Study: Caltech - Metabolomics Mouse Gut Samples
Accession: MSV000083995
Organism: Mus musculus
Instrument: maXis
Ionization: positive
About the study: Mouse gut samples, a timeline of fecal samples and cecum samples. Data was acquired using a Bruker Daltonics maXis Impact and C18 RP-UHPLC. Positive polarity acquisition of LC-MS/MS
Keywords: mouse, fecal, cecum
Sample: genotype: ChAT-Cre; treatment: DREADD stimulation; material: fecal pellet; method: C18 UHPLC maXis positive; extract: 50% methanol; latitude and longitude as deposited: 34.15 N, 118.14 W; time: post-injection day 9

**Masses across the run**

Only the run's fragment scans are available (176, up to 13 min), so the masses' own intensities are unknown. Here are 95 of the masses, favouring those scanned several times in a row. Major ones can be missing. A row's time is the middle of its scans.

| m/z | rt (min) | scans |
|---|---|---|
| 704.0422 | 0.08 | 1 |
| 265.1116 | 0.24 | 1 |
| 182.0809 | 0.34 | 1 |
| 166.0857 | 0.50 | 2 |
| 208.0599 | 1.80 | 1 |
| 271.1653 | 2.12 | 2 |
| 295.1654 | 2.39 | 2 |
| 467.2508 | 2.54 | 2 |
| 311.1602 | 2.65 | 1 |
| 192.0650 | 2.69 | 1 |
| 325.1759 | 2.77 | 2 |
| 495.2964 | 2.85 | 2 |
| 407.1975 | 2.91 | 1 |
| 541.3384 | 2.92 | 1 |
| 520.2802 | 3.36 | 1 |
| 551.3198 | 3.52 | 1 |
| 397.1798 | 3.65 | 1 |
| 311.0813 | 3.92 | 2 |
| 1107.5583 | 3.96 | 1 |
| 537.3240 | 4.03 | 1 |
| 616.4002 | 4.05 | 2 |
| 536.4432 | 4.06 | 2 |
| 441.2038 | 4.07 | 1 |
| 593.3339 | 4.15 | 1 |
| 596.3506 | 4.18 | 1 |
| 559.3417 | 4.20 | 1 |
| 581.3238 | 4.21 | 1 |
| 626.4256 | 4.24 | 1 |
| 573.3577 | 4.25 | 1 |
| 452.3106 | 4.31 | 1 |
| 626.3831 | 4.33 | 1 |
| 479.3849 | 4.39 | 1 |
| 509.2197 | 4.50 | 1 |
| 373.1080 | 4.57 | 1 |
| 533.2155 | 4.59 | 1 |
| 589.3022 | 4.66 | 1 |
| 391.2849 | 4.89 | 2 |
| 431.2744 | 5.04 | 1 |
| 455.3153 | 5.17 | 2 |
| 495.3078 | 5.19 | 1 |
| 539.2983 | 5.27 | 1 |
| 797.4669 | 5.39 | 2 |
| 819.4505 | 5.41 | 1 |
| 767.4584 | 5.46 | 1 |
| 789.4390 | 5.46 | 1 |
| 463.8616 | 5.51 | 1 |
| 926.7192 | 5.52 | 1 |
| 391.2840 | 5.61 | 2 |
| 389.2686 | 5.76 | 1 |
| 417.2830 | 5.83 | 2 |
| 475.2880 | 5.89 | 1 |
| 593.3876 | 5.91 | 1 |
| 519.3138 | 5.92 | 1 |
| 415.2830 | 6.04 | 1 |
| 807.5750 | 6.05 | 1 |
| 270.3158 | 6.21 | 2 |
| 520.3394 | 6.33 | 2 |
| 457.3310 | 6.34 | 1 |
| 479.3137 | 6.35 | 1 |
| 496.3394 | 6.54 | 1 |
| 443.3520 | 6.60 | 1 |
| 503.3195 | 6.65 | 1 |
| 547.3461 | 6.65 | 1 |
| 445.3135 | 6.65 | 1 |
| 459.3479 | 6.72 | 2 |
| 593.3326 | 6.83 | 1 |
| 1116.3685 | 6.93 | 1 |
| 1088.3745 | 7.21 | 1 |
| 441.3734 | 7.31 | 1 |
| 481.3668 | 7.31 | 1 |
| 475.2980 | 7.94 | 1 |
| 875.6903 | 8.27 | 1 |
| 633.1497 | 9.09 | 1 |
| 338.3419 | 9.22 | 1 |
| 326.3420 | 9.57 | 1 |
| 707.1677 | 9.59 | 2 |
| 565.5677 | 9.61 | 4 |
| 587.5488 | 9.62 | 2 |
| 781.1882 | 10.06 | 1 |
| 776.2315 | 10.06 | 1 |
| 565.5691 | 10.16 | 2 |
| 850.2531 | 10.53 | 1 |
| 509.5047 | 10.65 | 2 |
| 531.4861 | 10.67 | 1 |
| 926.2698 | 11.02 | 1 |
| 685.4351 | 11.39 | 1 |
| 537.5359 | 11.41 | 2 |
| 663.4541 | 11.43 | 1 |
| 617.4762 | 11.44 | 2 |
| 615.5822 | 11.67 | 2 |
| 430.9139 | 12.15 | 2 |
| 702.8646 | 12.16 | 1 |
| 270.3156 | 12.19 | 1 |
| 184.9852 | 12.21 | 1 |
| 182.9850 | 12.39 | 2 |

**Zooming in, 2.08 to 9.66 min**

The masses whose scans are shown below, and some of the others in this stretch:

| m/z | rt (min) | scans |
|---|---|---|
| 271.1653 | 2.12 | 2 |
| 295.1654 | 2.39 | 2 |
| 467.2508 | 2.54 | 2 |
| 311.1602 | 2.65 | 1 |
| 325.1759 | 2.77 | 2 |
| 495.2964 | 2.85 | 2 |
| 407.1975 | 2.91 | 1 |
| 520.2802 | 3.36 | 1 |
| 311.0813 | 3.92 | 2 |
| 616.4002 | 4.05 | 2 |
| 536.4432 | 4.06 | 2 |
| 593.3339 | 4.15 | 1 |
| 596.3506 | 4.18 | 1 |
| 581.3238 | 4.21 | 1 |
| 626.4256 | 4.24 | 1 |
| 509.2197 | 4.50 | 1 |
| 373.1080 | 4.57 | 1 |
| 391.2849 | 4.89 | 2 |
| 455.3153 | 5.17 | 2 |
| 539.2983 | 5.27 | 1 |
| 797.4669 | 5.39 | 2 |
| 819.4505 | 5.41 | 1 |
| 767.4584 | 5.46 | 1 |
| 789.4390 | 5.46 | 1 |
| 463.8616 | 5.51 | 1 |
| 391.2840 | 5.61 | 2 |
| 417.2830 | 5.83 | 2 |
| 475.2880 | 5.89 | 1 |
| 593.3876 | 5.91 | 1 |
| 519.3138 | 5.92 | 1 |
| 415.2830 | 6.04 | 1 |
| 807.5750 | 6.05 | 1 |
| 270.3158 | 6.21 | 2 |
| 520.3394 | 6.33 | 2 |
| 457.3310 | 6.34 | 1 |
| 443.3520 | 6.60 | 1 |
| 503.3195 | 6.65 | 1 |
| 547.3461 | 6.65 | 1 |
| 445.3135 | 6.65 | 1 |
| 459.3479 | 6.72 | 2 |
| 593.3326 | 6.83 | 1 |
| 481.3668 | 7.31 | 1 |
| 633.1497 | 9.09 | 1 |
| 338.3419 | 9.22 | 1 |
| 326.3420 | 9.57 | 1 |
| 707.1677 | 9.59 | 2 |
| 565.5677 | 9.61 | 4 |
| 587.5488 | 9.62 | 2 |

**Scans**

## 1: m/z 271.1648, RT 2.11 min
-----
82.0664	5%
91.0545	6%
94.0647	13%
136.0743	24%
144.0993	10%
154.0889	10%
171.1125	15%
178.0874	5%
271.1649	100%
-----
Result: Best ion formula, uncertain: C13H23N2O4+. A better scan would help confirm this.

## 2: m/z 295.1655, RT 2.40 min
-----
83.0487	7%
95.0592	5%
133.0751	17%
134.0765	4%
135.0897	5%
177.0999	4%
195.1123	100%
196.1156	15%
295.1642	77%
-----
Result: Best ion formula, uncertain: C15H23N2O4+.
Peak formulas, by exact mass: 295.1642 precursor; 195.1123 C10H15N2O2+; 133.0751 C8H9N2+; 95.0592 C5H7N2+; 83.0487 C5H7O+

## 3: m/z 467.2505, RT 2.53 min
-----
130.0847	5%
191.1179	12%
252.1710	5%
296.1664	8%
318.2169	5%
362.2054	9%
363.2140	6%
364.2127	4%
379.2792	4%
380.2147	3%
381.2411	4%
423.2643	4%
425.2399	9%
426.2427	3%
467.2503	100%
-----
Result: C22H35N4O7+; most likely C22H34N4O7 as [M+H]+. No structure assigned. A better scan would help confirm this.
Peak formulas, by exact mass: 467.2503 precursor; 364.2127 C20H30NO5+; 362.2054 C19H28N3O4+; 318.2169 C18H28N3O2+; 252.1710 C13H22N3O2+; 191.1179 C11H15N2O+
Candidates for C22H34N4O7 [M+H]+, with the chance of each: 0.11 CC(=O)NC(CCCCN=c1ccn(CCCCC(NC(C)=O)C(=O)O)c(C)c1O)C(=O)O; 0.89 not listed

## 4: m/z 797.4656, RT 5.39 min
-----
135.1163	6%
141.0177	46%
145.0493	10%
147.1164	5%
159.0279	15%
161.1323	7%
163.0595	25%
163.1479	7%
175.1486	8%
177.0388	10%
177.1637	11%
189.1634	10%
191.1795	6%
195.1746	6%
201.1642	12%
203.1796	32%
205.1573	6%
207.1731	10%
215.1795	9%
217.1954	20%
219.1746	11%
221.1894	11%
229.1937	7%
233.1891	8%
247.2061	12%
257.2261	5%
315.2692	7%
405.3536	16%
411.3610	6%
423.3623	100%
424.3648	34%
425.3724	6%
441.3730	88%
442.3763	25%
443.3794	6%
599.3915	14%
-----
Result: [M+H]+ of C42H68O14; a weak lead is Soyasaponin III, CC1(C)CC(O)C2(C)CCC3(C)C(=CCC4C5(C)CCC(OC6OC(C(=O)O)C(O)C(O)C6OC6OC(CO)C(O)C(O)C6O)C(C)(CO)C5CCC43C)C2C1 or something close to it.
Peak formulas, by exact mass: 599.3915 C36H55O7+; 441.3730 C30H49O2+; 423.3623 C30H47O+; 411.3610 C29H47O+; 315.2692 C22H35O+; 257.2261 C19H29+; 247.2061 C17H27O+; 233.1891 C16H25O+; 229.1937 C17H25+; 221.1894 C15H25O+; 219.1746 C15H23O+; 217.1954 C16H25+; 215.1795 C16H23+; 207.1731 C14H23O+; 205.1573 C14H21O+; 203.1796 C15H23+; 201.1642 C15H21+; 195.1746 C13H23O+; 191.1795 C14H23+; 189.1634 C14H21+; 177.1637 C13H21+; 177.0388 C6H9O6+; 175.1486 C13H19+; 163.1479 C12H19+; 163.0595 C6H11O5+; 161.1323 C12H17+; 159.0279 C6H7O5+; 147.1164 C11H15+; 145.0493 C6H9O4+; 141.0177 C6H5O4+; 135.1163 C10H15+

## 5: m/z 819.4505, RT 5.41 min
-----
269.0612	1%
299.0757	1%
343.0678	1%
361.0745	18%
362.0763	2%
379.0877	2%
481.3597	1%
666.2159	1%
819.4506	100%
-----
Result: Comes out with scan 4, and together they fit one molecule, C42H68O14, as [M+H]+ there and [M+Na]+ here. [M+Na]+ of C42H68O14; a weak lead is Soyasaponin III, CC1(C)CC(O)C2(C)CCC3(C)C(=CCC4C5(C)CCC(OC6OC(C(=O)O)C(O)C(O)C6OC6OC(CO)C(O)C(O)C6O)C(C)(CO)C5CCC43C)C2C1 or something close to it.
Peak formulas, by exact mass: 819.4506 precursor; 379.0877 C14H19O12+; 299.0757 C13H15O8+; 269.0612 C10H14NaO7+

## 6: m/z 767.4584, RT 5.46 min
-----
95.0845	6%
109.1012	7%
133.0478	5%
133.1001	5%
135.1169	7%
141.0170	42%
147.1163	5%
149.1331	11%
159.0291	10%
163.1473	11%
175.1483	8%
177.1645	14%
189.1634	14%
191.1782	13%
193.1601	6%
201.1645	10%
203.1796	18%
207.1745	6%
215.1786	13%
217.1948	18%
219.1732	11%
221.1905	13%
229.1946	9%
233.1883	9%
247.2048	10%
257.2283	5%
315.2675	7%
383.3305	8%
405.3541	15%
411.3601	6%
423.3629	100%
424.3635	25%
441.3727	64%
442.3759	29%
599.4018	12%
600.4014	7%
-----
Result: [M+H]+ of C41H66O13; probably Soyasaponin IV, CC1(C)CC(O)C2(C)CCC3(C)C(=CCC4C5(C)CCC(OC6OC(C(=O)O)C(O)C(O)C6OC6OCC(O)C(O)C6O)C(C)(CO)C5CCC43C)C2C1 or a near isomer.
Peak formulas, by exact mass: 599.4018 C29H59O12+; 441.3727 C30H49O2+; 423.3629 C30H47O+; 411.3601 C29H47O+; 383.3305 C27H43O+; 315.2675 C22H35O+; 247.2048 C17H27O+; 233.1883 C16H25O+; 229.1946 C17H25+; 221.1905 C15H25O+; 219.1732 C15H23O+; 217.1948 C16H25+; 215.1786 C16H23+; 207.1745 C14H23O+; 203.1796 C15H23+; 201.1645 C15H21+; 191.1782 C14H23+; 189.1634 C14H21+; 175.1483 C13H19+; 163.1473 C12H19+; 159.0291 C6H7O5+; 149.1331 C11H17+; 147.1163 C11H15+; 141.0170 C6H5O4+; 135.1169 C10H15+; 133.1001 C10H13+; 109.1012 C8H13+; 95.0845 C7H11+
Candidates for C41H66O13 [M+H]+, with the chance of each: 0.31 Soyasaponin IV, CC1(C)CC(O)C2(C)CCC3(C)C(=CCC4C5(C)CCC(OC6OC(C(=O)O)C(O)C(O)C6OC6OCC(O)C(O)C6O)C(C)(CO)C5CCC43C)C2C1; 0.05 CC1(C)CC(O)C2(C)CCC3(C)C(=CCC4C5(C)CCC(OC6OC(C(=O)O)C(O)C(O)C6OC6OC(CO)C(O)C6O)C(C)(CO)C5CCC43C)C2C1; 0.64 not listed

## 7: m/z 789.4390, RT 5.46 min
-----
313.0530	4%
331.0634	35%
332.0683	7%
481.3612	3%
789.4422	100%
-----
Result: Appears at about the same time as scan 6, and the two masses fit one molecule, C41H66O13, as [M+H]+ there and [M+Na]+ here. [M+Na]+ of C41H66O13; probably Soyasaponin IV, CC1(C)CC(O)C2(C)CCC3(C)C(=CCC4C5(C)CCC(OC6OC(C(=O)O)C(O)C(O)C6OC6OCC(O)C(O)C6O)C(C)(CO)C5CCC43C)C2C1 or a near isomer.
Candidates for C41H66O13 [M+Na]+, with the chance of each: 0.23 Soyasaponin IV, CC1(C)CC(O)C2(C)CCC3(C)C(=CCC4C5(C)CCC(OC6OC(C(=O)O)C(O)C(O)C6OC6OCC(O)C(O)C6O)C(C)(CO)C5CCC43C)C2C1; 0.77 not listed

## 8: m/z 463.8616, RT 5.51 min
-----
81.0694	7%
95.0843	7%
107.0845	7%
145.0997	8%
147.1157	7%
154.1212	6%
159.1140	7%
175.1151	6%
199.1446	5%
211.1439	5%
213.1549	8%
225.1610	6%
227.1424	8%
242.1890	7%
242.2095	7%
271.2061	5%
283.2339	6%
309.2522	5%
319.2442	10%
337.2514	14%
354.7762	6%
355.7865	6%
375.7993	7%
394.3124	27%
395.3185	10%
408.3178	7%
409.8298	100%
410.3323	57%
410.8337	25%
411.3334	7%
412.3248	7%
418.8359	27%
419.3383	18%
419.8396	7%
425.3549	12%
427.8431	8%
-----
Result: Mass differences fit 3 H2O to 409.8298. Fragments with one fitting formula: 147.1157 C11H15+, 107.0845 C8H11+, 81.0694 C6H9+. No formula scored well. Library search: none.

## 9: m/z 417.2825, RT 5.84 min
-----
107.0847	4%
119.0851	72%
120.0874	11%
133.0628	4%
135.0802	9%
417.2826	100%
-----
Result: Best ion formula, uncertain: C20H42NaO7+. Another ion of the same compound would help confirm this.
Peak formulas, by exact mass: 417.2826 precursor; 135.0802 C9H11O+; 119.0851 C9H11+; 107.0847 C8H11+

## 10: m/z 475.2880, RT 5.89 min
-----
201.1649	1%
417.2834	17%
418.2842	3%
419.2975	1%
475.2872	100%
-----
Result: C22H44NaO9+; most likely C22H44O9 as [M+Na]+. No structure assigned. A better scan would help confirm this.
Candidates for C22H44O9 [M+Na]+, with the chance of each: 0.33 CCCCCCCCOCCOCCOCCOCCOCCOCCOCC(=O)O; 0.67 not listed

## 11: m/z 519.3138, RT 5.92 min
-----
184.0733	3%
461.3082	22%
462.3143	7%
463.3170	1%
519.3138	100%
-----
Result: Tentatively CCCCCCCCOCCOCCOCCOCCOCCOCCOCCOCC(=O)O (C24H48O10, [M+Na]+).
Candidates for C24H48O10 [M+Na]+, with the chance of each: 0.60 CCCCCCCCOCCOCCOCCOCCOCCOCCOCCOCC(=O)O; 0.40 not listed

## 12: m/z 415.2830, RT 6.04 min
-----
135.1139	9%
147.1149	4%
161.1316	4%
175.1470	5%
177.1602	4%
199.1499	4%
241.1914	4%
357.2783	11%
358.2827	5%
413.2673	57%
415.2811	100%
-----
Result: The ion is C24H40NaO4+.

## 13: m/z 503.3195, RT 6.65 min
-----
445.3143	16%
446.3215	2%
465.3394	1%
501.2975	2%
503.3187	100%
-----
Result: Best ion formula, uncertain: C24H48NaO9+.
Candidates for C24H48O9 [M+Na]+, with the chance of each: 0.43 CCCCCCCCCCOCCOCCOCCOCCOCCOCCOCC(=O)O; 0.57 not listed

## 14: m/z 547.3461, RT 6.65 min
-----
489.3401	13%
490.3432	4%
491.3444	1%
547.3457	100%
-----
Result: C26H52NaO10+; most likely C26H52O10 as [M+Na]+. No structure assigned.
Candidates for C26H52O10 [M+Na]+, with the chance of each: 0.46 CCCCCCCCCCOCCOCCOCCOCCOCCOCCOCCOCC(=O)O; 0.54 not listed

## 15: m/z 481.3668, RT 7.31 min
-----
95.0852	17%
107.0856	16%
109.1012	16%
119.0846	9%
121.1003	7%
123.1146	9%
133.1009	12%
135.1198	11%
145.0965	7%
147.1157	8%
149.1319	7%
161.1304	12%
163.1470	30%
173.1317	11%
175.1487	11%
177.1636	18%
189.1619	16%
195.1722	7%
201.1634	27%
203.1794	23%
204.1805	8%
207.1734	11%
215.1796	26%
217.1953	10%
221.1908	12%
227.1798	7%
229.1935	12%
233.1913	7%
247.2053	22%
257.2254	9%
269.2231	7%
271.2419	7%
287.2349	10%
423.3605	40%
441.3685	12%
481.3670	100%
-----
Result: C30H50NaO3+; most likely C30H50O3 as [M+Na]+. No structure assigned.
Peak formulas, by exact mass: 481.3670 precursor; 271.2419 C20H31+; 257.2254 C19H29+; 247.2053 C17H27O+; 229.1935 C17H25+; 227.1798 C17H23+; 217.1953 C16H25+; 215.1796 C16H23+; 207.1734 C14H23O+; 203.1794 C15H23+; 201.1634 C15H21+; 195.1722 C11H24NaO+; 177.1636 C13H21+; 175.1487 C13H19+; 173.1317 C13H17+; 163.1470 C12H19+; 149.1319 C11H17+; 147.1157 C11H15+; 133.1009 C10H13+; 121.1003 C9H13+; 119.0846 C9H11+; 109.1012 C8H13+; 107.0856 C8H11+; 95.0852 C7H11+

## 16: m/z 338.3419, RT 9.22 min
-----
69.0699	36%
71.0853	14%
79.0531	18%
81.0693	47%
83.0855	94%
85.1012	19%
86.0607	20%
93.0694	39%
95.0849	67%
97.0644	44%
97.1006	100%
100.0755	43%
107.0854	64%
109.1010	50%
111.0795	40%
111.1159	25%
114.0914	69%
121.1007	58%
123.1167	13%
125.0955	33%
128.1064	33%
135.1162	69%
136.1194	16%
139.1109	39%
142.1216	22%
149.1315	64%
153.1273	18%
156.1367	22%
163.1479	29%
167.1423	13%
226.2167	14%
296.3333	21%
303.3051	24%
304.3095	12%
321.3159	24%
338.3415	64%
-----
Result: C22H44NO+; most likely C22H43NO as [M+H]+. No structure assigned. Likely class: Fatty Acyls.
Peak formulas, by exact mass: 338.3415 precursor; 321.3159 C22H41O+ (loss of NH3); 303.3051 C22H39+ (loss of H2O + NH3); 226.2167 C14H28NO+; 167.1423 C11H19O+; 163.1479 C12H19+; 153.1273 C10H17O+; 149.1315 C11H17+; 142.1216 C8H16NO+; 139.1109 C9H15O+; 135.1162 C10H15+; 128.1064 C7H14NO+; 125.0955 C8H13O+; 123.1167 C9H15+; 121.1007 C9H13+; 114.0914 C6H12NO+; 111.1159 C8H15+; 111.0795 C7H11O+; 109.1010 C8H13+; 107.0854 C8H11+; 100.0755 C5H10NO+; 97.1006 C7H13+; 97.0644 C6H9O+; 95.0849 C7H11+; 93.0694 C7H9+; 86.0607 C4H8NO+; 85.1012 C6H13+; 83.0855 C6H11+; 81.0693 C6H9+; 79.0531 C6H7+; 71.0853 C5H11+; 69.0699 C5H9+

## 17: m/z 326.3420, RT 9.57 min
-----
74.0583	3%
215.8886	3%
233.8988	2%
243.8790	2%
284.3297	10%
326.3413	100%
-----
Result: Mass differences fit C2H2O to 284.3297. Formula candidates: C21H44NO+, score 0.37. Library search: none.

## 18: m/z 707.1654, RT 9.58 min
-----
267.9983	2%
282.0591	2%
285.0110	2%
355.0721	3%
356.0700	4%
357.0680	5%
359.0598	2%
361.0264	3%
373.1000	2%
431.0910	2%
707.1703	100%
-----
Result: Reads as siloxane background ion. A better scan would help confirm this.

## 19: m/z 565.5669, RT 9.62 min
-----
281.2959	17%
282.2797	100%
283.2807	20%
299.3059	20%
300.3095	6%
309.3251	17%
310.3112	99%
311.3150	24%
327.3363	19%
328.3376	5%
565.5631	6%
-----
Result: [M+H]+ of C36H72N2O2; probably N-[2-(hexadecanoylamino)ethyl]octadecanamide, CCCCCCCCCCCCCCCCCC(=O)NCCNC(=O)CCCCCCCCCCCCCCC or a near isomer.
Peak formulas, by exact mass: 565.5631 precursor; 327.3363 C20H43N2O+; 310.3112 C20H40NO+; 309.3251 C20H41N2+; 299.3059 C18H39N2O+; 282.2797 C18H36NO+; 281.2959 C18H37N2+

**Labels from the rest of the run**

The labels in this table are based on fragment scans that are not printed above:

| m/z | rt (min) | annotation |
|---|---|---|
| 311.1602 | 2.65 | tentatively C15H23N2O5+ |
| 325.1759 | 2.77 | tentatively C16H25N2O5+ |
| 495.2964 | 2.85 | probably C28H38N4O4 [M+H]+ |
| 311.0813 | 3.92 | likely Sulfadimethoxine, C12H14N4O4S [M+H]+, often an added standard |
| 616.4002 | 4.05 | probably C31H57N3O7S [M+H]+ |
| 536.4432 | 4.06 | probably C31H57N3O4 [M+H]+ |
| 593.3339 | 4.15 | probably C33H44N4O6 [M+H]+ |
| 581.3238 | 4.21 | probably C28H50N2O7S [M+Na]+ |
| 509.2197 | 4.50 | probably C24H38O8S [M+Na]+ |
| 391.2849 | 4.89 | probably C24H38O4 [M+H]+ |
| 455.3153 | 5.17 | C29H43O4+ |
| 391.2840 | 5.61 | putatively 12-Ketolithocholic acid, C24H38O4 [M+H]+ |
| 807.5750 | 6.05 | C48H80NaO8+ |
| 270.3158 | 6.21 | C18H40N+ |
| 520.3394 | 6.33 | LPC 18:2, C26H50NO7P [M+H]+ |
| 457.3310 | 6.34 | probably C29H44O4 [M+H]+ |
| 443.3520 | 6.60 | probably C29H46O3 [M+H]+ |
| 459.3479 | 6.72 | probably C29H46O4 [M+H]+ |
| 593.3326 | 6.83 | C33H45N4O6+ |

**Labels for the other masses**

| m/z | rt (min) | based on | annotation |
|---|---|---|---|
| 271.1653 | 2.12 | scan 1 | tentatively C13H23N2O4+ |
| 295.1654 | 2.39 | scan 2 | tentatively C15H23N2O4+ |
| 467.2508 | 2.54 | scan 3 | probably C22H34N4O7 [M+H]+ |
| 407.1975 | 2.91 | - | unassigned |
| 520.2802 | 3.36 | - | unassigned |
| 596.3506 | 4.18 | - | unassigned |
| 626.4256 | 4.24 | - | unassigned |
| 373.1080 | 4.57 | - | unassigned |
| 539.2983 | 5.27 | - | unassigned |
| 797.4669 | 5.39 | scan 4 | tentatively Soyasaponin III or an isomer, C42H68O14 [M+H]+ |
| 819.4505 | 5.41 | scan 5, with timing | probably [M+Na]+ of the molecule that gives 797.4669 (tentatively Soyasaponin III or an isomer) |
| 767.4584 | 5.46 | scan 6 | likely Soyasaponin IV or an isomer, C41H66O13 [M+H]+ |
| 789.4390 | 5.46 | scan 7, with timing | probably [M+Na]+ of the molecule that gives 767.4584 (likely Soyasaponin IV or an isomer) |
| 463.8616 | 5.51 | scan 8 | unassigned |
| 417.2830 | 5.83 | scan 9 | tentatively C20H42NaO7+ |
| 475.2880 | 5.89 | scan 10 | probably C22H44O9 [M+Na]+ |
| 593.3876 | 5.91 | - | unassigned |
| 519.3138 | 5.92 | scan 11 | tentatively CCCCCCCCOCCOCCOCCOCCOCCOCCOCCOCC(=O)O, C24H48O10 [M+Na]+, usually a lab contaminant |
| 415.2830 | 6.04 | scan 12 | probably C24H40NaO4+ |
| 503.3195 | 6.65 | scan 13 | tentatively C24H48NaO9+ |
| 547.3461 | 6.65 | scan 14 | probably C26H52O10 [M+Na]+ |
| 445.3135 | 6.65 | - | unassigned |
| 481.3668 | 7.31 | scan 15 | probably C30H50O3 [M+Na]+ |
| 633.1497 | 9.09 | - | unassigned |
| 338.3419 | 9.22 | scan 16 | probably C22H43NO [M+H]+ |
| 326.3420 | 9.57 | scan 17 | unassigned |
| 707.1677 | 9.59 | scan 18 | probably a siloxane background ion |
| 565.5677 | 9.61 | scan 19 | likely N-[2-(hexadecanoylamino)ethyl]octadecanamide or an isomer, C36H72N2O2 [M+H]+, usually a lab contaminant |
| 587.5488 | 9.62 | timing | probably [M+Na]+ of the molecule that gives 565.5677 (likely N-[2-(hexadecanoylamino)ethyl]octadecanamide or an isomer), usually a lab contaminant |

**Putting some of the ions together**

- At 5.39 min, 2 masses probably come from one molecule, tentatively Soyasaponin III or an isomer (C42H68O14): 797.4669 [M+H]+ and 819.4505 [M+Na]+.
- At 5.46 min, 2 masses probably come from one molecule, likely Soyasaponin IV or an isomer (C41H66O13): 767.4584 [M+H]+ and 789.4390 [M+Na]+.
- At 9.61 min, 2 masses probably come from one molecule, likely N-[2-(hexadecanoylamino)ethyl]octadecanamide or an isomer (C36H72N2O2), usually a lab contaminant: 565.5677 [M+H]+ and 587.5488 [M+Na]+.